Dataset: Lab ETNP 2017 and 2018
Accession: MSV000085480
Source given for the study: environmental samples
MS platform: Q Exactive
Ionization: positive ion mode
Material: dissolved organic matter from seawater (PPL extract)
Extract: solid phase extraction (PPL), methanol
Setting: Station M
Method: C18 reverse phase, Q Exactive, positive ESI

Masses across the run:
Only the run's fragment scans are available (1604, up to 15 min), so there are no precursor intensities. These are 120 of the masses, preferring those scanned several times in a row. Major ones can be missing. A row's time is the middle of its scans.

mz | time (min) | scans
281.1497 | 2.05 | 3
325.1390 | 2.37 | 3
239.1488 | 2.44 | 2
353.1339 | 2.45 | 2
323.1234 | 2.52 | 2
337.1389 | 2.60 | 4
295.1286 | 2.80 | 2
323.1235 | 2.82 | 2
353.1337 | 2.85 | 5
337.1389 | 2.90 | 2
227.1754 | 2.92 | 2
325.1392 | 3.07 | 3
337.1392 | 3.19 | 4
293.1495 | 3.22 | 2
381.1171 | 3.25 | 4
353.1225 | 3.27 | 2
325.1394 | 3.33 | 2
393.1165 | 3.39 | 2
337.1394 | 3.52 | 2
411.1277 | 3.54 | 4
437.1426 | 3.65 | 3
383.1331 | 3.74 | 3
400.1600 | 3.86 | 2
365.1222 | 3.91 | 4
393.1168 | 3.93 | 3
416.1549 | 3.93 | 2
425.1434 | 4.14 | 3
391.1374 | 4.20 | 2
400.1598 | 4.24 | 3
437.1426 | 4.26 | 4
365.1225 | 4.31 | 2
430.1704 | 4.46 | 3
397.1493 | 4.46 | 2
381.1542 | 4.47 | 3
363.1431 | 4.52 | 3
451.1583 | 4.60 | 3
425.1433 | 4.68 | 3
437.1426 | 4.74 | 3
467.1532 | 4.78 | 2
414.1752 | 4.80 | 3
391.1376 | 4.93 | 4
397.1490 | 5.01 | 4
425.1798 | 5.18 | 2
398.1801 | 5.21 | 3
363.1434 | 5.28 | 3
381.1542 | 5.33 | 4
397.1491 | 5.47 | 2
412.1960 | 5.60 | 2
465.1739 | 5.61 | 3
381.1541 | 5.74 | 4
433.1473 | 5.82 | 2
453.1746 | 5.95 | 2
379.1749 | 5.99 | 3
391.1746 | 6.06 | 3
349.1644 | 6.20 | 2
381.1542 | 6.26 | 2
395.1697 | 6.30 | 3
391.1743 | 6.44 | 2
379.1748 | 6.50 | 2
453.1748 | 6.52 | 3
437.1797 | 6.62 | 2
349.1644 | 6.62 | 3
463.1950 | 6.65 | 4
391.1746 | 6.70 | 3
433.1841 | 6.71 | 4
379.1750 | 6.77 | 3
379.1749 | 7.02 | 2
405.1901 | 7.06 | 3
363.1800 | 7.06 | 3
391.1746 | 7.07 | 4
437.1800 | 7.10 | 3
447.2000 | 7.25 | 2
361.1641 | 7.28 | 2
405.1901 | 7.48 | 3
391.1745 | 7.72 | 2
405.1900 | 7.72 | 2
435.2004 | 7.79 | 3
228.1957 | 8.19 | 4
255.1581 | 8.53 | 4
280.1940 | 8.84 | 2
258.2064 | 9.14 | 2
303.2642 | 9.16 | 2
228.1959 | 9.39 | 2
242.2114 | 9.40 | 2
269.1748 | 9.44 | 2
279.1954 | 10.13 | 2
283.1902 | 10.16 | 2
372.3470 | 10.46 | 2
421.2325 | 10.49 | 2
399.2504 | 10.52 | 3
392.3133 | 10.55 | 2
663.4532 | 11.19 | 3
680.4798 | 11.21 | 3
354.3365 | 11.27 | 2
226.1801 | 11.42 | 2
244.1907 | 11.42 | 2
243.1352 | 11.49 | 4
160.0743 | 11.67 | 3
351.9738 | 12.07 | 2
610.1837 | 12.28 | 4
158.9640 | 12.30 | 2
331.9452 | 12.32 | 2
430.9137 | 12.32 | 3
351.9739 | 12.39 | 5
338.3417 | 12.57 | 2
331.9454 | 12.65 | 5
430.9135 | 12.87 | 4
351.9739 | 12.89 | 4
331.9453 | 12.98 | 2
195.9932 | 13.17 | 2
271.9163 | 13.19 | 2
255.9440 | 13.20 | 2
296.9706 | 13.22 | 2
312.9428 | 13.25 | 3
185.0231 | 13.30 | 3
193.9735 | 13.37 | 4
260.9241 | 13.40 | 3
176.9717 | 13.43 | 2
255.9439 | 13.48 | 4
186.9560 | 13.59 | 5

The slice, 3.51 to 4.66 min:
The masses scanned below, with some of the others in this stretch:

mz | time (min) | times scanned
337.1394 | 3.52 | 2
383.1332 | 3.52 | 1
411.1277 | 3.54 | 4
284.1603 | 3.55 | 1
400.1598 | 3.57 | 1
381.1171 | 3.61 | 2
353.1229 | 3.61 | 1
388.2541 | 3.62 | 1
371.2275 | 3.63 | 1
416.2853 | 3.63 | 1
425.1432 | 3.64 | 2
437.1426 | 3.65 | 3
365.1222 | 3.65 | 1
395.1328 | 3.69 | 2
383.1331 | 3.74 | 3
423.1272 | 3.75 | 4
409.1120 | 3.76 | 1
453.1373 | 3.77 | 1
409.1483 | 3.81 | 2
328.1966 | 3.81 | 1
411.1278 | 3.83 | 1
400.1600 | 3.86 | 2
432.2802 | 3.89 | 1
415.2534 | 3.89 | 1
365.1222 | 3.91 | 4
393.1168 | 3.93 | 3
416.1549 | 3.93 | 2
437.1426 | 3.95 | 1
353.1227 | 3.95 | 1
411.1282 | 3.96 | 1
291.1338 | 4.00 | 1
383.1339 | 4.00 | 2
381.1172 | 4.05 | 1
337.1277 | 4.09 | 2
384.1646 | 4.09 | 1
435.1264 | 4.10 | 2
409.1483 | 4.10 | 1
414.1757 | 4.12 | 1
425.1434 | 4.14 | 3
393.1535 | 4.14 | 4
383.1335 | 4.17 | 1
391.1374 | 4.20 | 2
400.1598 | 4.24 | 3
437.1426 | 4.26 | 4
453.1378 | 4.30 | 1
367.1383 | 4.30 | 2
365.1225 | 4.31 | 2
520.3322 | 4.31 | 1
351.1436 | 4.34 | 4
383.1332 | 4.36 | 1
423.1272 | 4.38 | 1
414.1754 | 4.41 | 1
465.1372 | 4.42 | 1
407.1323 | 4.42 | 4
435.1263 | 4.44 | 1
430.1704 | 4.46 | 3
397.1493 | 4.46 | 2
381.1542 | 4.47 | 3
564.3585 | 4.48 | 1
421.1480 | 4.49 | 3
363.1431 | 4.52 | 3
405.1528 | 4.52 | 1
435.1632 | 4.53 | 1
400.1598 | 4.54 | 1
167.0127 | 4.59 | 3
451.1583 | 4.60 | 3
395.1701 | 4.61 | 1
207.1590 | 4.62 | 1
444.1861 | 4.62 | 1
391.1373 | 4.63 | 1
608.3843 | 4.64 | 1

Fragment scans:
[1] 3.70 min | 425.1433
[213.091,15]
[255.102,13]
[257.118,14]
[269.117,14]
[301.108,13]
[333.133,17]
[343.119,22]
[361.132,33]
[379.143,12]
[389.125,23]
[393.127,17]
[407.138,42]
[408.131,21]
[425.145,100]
Best ion formula, uncertain: C20H25O10+. A better scan would help confirm this.

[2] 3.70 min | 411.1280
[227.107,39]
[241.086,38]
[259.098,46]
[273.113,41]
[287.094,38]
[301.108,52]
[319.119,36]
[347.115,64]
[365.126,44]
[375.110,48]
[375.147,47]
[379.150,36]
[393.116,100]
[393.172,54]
No confident formula. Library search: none.

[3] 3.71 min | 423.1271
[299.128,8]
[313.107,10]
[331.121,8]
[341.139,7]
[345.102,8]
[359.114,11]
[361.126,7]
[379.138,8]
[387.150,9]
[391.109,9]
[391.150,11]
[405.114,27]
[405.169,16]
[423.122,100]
Mass differences fit HCl to 387.150, CO2 to 379.138. No confident formula. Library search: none.

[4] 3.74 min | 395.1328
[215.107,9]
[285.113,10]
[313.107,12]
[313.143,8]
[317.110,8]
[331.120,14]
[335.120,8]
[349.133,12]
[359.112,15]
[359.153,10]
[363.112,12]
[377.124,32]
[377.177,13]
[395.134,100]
C19H23O9+; most likely C19H22O9 as [M+H]+. No structure assigned.

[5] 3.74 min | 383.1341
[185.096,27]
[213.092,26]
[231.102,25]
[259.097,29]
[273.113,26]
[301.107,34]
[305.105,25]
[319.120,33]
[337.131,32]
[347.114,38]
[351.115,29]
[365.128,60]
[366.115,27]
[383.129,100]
Mass differences fit 2 H2O to 347.114. No confident formula. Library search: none.

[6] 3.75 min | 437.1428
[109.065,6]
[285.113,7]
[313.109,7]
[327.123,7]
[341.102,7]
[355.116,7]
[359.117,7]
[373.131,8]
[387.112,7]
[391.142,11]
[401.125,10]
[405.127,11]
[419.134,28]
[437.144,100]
Best ion formula, uncertain: C21H25O10+. A better scan would help confirm this.
Peak formulas, by exact mass:
- 109.065 C7H9O+
- 285.113 C17H17O4+
- 327.123 C19H19O5+
- 341.102 C19H17O6+
- 419.134 C21H23O9+
- 437.144 C21H25O10+ (precursor)

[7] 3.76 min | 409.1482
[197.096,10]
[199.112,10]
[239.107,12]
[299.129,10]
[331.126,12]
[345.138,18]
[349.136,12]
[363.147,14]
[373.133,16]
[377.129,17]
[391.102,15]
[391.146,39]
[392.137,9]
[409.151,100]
Ion formula C20H25O9+; adduct and structure open. A better scan would help confirm this.

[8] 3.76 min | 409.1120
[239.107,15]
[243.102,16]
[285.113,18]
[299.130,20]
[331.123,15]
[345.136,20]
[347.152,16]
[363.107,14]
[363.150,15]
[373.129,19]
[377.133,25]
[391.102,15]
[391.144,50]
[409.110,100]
Mass differences fit H2O to 391.102, CH2O2 to 363.107. No confident formula. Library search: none.

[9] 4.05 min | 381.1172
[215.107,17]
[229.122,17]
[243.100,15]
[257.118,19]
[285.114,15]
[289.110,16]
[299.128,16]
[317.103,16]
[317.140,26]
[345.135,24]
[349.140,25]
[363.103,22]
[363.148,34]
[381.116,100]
Best ion formula, uncertain: C18H21O9+.

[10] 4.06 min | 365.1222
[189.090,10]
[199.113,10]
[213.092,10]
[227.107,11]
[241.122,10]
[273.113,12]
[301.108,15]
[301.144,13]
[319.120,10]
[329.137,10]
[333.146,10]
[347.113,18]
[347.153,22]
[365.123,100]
Likely calcium adduct ion: CaC16H25N2O3S+.

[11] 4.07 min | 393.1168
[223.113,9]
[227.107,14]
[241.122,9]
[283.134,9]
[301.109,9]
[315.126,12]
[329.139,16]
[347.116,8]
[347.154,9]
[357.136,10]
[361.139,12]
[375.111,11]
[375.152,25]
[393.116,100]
Best ion formula, uncertain: C19H21O9+. Another ion of the same compound would help confirm this.

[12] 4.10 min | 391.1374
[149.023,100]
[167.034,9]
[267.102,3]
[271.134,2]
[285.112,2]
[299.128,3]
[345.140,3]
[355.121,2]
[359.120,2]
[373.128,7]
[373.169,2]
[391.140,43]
Tentative formulas, best first: C20H23O8+ 0.76. Top candidate: [M+H]+ of C20H22O8. If C20H23O8+: fragment formulas: 373.128 C20H21O7+, 167.034 C8H7O4+, 149.023 C8H5O3+. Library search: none.

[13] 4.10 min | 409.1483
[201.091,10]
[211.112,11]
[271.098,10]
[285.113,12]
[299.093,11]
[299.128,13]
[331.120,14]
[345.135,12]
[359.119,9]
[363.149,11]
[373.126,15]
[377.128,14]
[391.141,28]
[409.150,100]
Ion formula C20H25O9+; adduct and structure open. A better scan would help confirm this.
Peak formulas, by exact mass:
- 201.091 C13H13O2+
- 211.112 C15H15O+
- 285.113 C17H17O4+
- 299.128 C18H19O4+
- 409.150 C20H25O9+ (precursor)

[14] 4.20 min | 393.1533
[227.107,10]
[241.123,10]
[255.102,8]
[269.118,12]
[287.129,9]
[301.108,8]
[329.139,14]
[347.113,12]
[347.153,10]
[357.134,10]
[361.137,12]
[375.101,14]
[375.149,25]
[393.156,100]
C20H25O8+; most likely C20H24O8 as [M+H]+. No structure assigned.
Peak formulas, by exact mass:
- 227.107 C15H15O2+
- 255.102 C16H15O3+
- 269.118 C17H17O3+
- 301.108 C17H17O5+
- 329.139 C19H21O5+
- 347.113 C18H19O7+
- 357.134 C20H21O6+
- 393.156 C20H25O8+ (precursor)

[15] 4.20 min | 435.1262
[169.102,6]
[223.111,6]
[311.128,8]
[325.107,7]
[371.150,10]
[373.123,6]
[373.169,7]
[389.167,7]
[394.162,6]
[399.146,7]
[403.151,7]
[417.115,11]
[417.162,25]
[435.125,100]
Ion formula C19H24NaO10+; adduct and structure open. Another ion of the same compound would help confirm this.

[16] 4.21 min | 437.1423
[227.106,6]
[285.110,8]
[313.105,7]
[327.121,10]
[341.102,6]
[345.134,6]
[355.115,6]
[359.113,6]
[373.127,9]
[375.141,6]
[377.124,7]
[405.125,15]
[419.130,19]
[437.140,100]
Mass differences fit CH2O2 + H2O to 373.127. No confident formula. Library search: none.

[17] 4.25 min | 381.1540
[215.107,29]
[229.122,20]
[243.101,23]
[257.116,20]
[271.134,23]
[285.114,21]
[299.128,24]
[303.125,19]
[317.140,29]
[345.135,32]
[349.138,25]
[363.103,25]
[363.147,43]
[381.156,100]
C19H25O8+; most likely C19H24O8 as [M+H]+. No structure assigned.
Peak formulas, by exact mass:
- 215.107 C14H15O2+
- 229.122 C15H17O2+
- 243.101 C15H15O3+
- 271.134 C17H19O3+
- 299.128 C18H19O4+
- 381.156 C19H25O8+ (precursor)

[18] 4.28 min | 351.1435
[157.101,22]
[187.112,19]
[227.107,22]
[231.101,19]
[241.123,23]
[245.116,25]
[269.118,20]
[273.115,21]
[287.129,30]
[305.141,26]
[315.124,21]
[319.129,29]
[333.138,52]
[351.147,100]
Mass differences fit 2 H2O to 315.124. Low-mass fragments fit 157.101 C12H13+. No confident formula. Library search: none.

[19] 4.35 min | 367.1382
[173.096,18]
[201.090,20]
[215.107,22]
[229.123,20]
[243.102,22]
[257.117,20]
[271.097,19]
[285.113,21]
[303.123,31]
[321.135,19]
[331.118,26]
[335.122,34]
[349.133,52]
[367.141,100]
C18H23O8+; most likely C18H22O8 as [M+H]+. No structure assigned.
Peak formulas, by exact mass:
- 173.096 C12H13O+
- 201.090 C13H13O2+
- 215.107 C14H15O2+
- 229.123 C15H17O2+
- 243.102 C15H15O3+
- 257.117 C16H17O3+
- 271.097 C16H15O4+
- 285.113 C17H17O4+
- 303.123 C17H19O5+
- 331.118 C18H19O6+
- 367.141 C18H23O8+ (precursor)

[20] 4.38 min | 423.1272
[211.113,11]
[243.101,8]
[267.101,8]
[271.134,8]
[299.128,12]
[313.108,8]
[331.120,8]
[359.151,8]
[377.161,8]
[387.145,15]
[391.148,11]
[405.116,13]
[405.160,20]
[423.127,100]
Best ion formula, uncertain: C20H23O10+.
Peak formulas, by exact mass:
- 211.113 C15H15O+
- 243.101 C15H15O3+
- 267.101 C17H15O3+
- 271.134 C17H19O3+
- 299.128 C18H19O4+
- 313.108 C18H17O5+
- 423.127 C20H23O10+ (precursor)

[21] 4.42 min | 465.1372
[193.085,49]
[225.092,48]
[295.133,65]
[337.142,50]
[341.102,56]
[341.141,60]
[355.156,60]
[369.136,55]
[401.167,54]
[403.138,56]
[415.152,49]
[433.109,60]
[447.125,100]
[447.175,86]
Best ion formula, uncertain: C20H26NaO11+. Another ion of the same compound would help confirm this.

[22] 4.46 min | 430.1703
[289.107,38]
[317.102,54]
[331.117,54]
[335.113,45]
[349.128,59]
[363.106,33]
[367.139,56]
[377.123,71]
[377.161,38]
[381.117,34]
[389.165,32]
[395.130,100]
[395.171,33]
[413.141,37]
C19H28NO10+; most likely C19H24O10 as [M+NH4]+. No structure assigned.
Peak formulas, by exact mass:
- 289.107 C16H17O5+
- 317.102 C17H17O6+
- 331.117 C18H19O6+
- 335.113 C17H19O7+
- 349.128 C18H21O7+
- 367.139 C18H23O8+
- 377.123 C19H21O8+
- 381.117 C18H21O9+

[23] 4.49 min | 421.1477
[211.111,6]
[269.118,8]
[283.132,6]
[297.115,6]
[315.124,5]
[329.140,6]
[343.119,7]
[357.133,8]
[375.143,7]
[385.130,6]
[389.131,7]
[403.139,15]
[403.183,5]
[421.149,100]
Best ion formula, uncertain: C21H25O9+.
Peak formulas, by exact mass:
- 211.111 C15H15O+
- 269.118 C17H17O3+
- 283.132 C18H19O3+
- 343.119 C19H19O6+
- 357.133 C20H21O6+
- 375.143 C20H23O7+
- 403.139 C21H23O8+
- 421.149 C21H25O9+ (precursor)

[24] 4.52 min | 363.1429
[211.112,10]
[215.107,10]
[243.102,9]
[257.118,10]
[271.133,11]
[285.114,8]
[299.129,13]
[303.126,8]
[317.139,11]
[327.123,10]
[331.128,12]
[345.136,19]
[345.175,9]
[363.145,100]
This mass peaks at the same time as that of scan 17, and the two masses fit one molecule, C19H24O8, as [M+H]+ there and [M+H-H2O]+ here. The ion is then C19H23O7+.
Chance of each structure for C19H22O7 [M+H]+:
- Nagilactone C, CC(C)c1oc(=O)cc2c1C(O)C1OC(=O)C3(C)C(O)C4OC4C2(C)C13 12%
- not listed 88%
Peak formulas, by exact mass:
- 211.112 C15H15O+
- 215.107 C14H15O2+
- 243.102 C15H15O3+
- 257.118 C16H17O3+
- 271.133 C17H19O3+
- 299.129 C18H19O4+
- 317.139 C18H21O5+
- 327.123 C19H19O5+
- 363.145 C19H23O7+ (precursor)

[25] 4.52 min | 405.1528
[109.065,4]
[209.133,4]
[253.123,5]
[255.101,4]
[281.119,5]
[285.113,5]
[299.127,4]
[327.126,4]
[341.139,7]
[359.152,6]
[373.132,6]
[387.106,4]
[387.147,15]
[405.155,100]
Low-mass fragments fit 109.065 C7H9O+. No confident formula. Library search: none.

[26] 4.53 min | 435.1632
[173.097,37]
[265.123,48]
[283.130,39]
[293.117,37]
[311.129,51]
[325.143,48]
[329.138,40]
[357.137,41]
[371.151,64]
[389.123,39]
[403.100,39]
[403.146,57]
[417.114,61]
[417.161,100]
Best ion formula, uncertain: C22H27O9+. A better scan would help confirm this.
Peak formulas, by exact mass:
- 173.097 C12H13O+
- 265.123 C18H17O2+
- 293.117 C19H17O3+
- 311.129 C19H19O4+
- 325.143 C20H21O4+
- 329.138 C19H21O5+
- 389.123 C20H21O8+

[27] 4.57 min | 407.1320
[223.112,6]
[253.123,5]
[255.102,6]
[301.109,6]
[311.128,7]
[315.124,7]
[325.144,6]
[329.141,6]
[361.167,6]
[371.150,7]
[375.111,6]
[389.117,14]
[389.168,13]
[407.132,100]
Likely metal adduct ion.

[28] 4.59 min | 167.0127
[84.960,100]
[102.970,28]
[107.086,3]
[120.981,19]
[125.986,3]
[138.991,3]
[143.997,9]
Likely inorganic or metal-containing ion.

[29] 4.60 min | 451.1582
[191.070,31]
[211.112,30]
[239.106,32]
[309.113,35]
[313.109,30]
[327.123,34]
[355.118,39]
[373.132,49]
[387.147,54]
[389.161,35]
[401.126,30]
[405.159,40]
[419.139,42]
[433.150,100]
No confident formula. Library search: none.

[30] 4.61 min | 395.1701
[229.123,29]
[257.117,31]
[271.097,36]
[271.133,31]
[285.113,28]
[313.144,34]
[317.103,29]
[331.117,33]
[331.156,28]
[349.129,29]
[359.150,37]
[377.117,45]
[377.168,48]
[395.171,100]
Best ion formula, uncertain: C20H27O8+.
Peak formulas, by exact mass:
- 229.123 C15H17O2+
- 257.117 C16H17O3+
- 271.133 C17H19O3+
- 285.113 C17H17O4+
- 313.144 C19H21O4+
- 331.117 C18H19O6+
- 349.129 C18H21O7+
- 359.150 C20H23O6+
- 395.171 C20H27O8+ (precursor)

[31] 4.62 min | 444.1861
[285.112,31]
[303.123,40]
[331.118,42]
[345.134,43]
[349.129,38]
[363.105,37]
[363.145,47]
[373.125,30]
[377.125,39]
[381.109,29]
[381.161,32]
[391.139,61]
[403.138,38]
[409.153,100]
C20H30NO10+; most likely C20H26O10 as [M+NH4]+. No structure assigned.
Peak formulas, by exact mass:
- 285.112 C17H17O4+
- 303.123 C17H19O5+
- 331.118 C18H19O6+
- 345.134 C19H21O6+
- 349.129 C18H21O7+
- 363.145 C19H23O7+
- 391.139 C20H23O8+

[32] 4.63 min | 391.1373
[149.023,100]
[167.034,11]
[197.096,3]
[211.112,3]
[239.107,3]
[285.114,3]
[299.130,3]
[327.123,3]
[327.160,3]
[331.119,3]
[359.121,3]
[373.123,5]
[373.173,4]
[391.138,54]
Tentative formulas, best first: C20H23O8+ 0.71. Top candidate: [M+H]+ of C20H22O8. If C20H23O8+: fragments: 167.034 C8H7O4+, 149.023 C8H5O3+. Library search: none.

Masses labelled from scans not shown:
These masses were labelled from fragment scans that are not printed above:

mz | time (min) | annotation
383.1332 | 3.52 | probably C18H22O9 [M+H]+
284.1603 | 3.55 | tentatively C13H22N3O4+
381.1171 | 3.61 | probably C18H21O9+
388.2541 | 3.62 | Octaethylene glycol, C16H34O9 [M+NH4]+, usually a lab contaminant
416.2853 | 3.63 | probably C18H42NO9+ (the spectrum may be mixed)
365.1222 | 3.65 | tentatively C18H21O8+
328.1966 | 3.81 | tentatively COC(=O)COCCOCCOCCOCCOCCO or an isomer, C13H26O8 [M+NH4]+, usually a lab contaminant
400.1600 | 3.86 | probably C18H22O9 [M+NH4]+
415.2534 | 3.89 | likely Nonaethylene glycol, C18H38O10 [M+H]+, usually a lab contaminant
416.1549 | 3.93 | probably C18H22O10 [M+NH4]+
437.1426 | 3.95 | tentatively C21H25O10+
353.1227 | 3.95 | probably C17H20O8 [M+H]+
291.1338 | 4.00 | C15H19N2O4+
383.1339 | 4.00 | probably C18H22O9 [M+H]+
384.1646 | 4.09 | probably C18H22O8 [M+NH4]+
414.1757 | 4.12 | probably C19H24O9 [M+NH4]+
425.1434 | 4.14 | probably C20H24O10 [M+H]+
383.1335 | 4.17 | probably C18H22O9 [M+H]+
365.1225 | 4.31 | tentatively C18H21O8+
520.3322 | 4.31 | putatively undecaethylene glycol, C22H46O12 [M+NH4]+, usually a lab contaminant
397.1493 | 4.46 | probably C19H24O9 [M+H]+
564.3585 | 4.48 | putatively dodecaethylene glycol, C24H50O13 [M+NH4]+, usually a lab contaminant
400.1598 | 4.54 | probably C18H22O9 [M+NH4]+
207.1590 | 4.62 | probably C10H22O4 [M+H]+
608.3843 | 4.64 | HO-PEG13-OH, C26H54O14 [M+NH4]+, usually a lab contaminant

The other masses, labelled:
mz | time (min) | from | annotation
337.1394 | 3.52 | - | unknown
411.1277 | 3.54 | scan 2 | unknown
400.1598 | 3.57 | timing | probably [M+NH4]+ of the molecule that gives 383.1332 (C18H22O9)
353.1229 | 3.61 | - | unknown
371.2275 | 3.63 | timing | probably [M+H]+ of the molecule that gives 388.2541 (Octaethylene glycol), usually a lab contaminant
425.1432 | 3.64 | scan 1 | tentatively C20H25O10+
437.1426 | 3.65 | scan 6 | tentatively C21H25O10+
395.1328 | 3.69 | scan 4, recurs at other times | probably C19H22O9 [M+H]+ (perhaps background, or a peak's tail)
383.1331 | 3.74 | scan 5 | unknown
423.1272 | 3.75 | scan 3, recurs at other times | unknown (perhaps background, or a peak's tail)
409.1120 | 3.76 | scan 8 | unknown
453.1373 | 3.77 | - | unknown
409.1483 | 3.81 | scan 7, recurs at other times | probably C20H25O9+ (perhaps background, or a peak's tail)
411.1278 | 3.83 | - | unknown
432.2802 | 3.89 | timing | probably [M+NH4]+ of the molecule that gives 415.2534 (likely Nonaethylene glycol), usually a lab contaminant
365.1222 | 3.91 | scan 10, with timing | probably [M+H-H2O]+ of the molecule that gives 383.1339 (C18H22O9)
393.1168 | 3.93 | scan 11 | tentatively C19H21O9+
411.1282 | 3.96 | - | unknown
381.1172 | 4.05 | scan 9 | tentatively C18H21O9+
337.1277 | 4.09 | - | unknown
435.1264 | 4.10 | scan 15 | probably C19H24NaO10+
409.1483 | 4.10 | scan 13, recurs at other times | probably C20H25O9+ (perhaps background, or a peak's tail)
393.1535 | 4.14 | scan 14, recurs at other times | probably C20H24O8 [M+H]+ (perhaps background, or a peak's tail)
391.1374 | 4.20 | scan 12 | unknown
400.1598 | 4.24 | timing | probably [M+NH4]+ of the molecule that gives 383.1335 (C18H22O9)
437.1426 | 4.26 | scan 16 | unknown
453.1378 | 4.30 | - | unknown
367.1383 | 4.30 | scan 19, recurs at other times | probably C18H22O8 [M+H]+ (perhaps background, or a peak's tail)
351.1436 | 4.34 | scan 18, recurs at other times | unknown (perhaps background, or a peak's tail)
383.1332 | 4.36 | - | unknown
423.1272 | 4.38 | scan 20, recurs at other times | tentatively C20H23O10+ (perhaps background, or a peak's tail)
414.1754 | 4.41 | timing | probably [M+NH4]+ of the molecule that gives 397.1493 (C19H24O9)
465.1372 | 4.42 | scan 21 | tentatively C20H26NaO11+
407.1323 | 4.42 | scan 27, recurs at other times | probably a metal adduct ion (perhaps background, or a peak's tail)
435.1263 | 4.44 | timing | probably [M+Na]+ of the molecule that gives 430.1704 (C19H24O10)
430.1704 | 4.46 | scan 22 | probably C19H24O10 [M+NH4]+
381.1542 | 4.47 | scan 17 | probably C19H24O8 [M+H]+
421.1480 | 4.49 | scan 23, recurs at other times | tentatively C21H25O9+ (perhaps background, or a peak's tail)
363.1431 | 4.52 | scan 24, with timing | probably [M+H-H2O]+ of the molecule that gives 381.1542 (C19H24O8)
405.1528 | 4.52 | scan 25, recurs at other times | unknown (perhaps background, or a peak's tail)
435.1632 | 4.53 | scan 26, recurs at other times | tentatively C22H27O9+ (perhaps background, or a peak's tail)
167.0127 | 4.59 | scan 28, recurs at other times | probably an inorganic or metal-containing ion (perhaps background, or a peak's tail)
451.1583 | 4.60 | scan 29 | unknown
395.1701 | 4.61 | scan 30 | tentatively C20H27O8+
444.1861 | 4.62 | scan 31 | probably C20H26O10 [M+NH4]+
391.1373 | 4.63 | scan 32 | unknown

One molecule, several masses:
- At 3.52 min, 2 masses probably come from one molecule, C18H22O9: 383.1332 [M+H]+ and 400.1598 [M+NH4]+.
- At 3.62 min, 2 masses probably come from one molecule, Octaethylene glycol (C16H34O9), usually a lab contaminant: 388.2541 [M+NH4]+ and 371.2275 [M+H]+.
- At 3.89 min, 2 masses probably come from one molecule, likely Nonaethylene glycol (C18H38O10), usually a lab contaminant: 415.2534 [M+H]+ and 432.2802 [M+NH4]+.
- At 4.00 min, 2 masses probably come from one molecule, C18H22O9: 383.1339 [M+H]+ and 365.1222 [M+H-H2O]+.
- At 4.17 min, 2 masses probably come from one molecule, C18H22O9: 383.1335 [M+H]+ and 400.1598 [M+NH4]+.
- At 4.46 min, 2 masses probably come from one molecule, C19H24O10: 430.1704 [M+NH4]+ and 435.1263 [M+Na]+.
- At 4.46 min, 2 masses probably come from one molecule, C19H24O9: 397.1493 [M+H]+ and 414.1754 [M+NH4]+.
- At 4.47 min, 2 masses probably come from one molecule, C19H24O8: 381.1542 [M+H]+ and 363.1431 [M+H-H2O]+.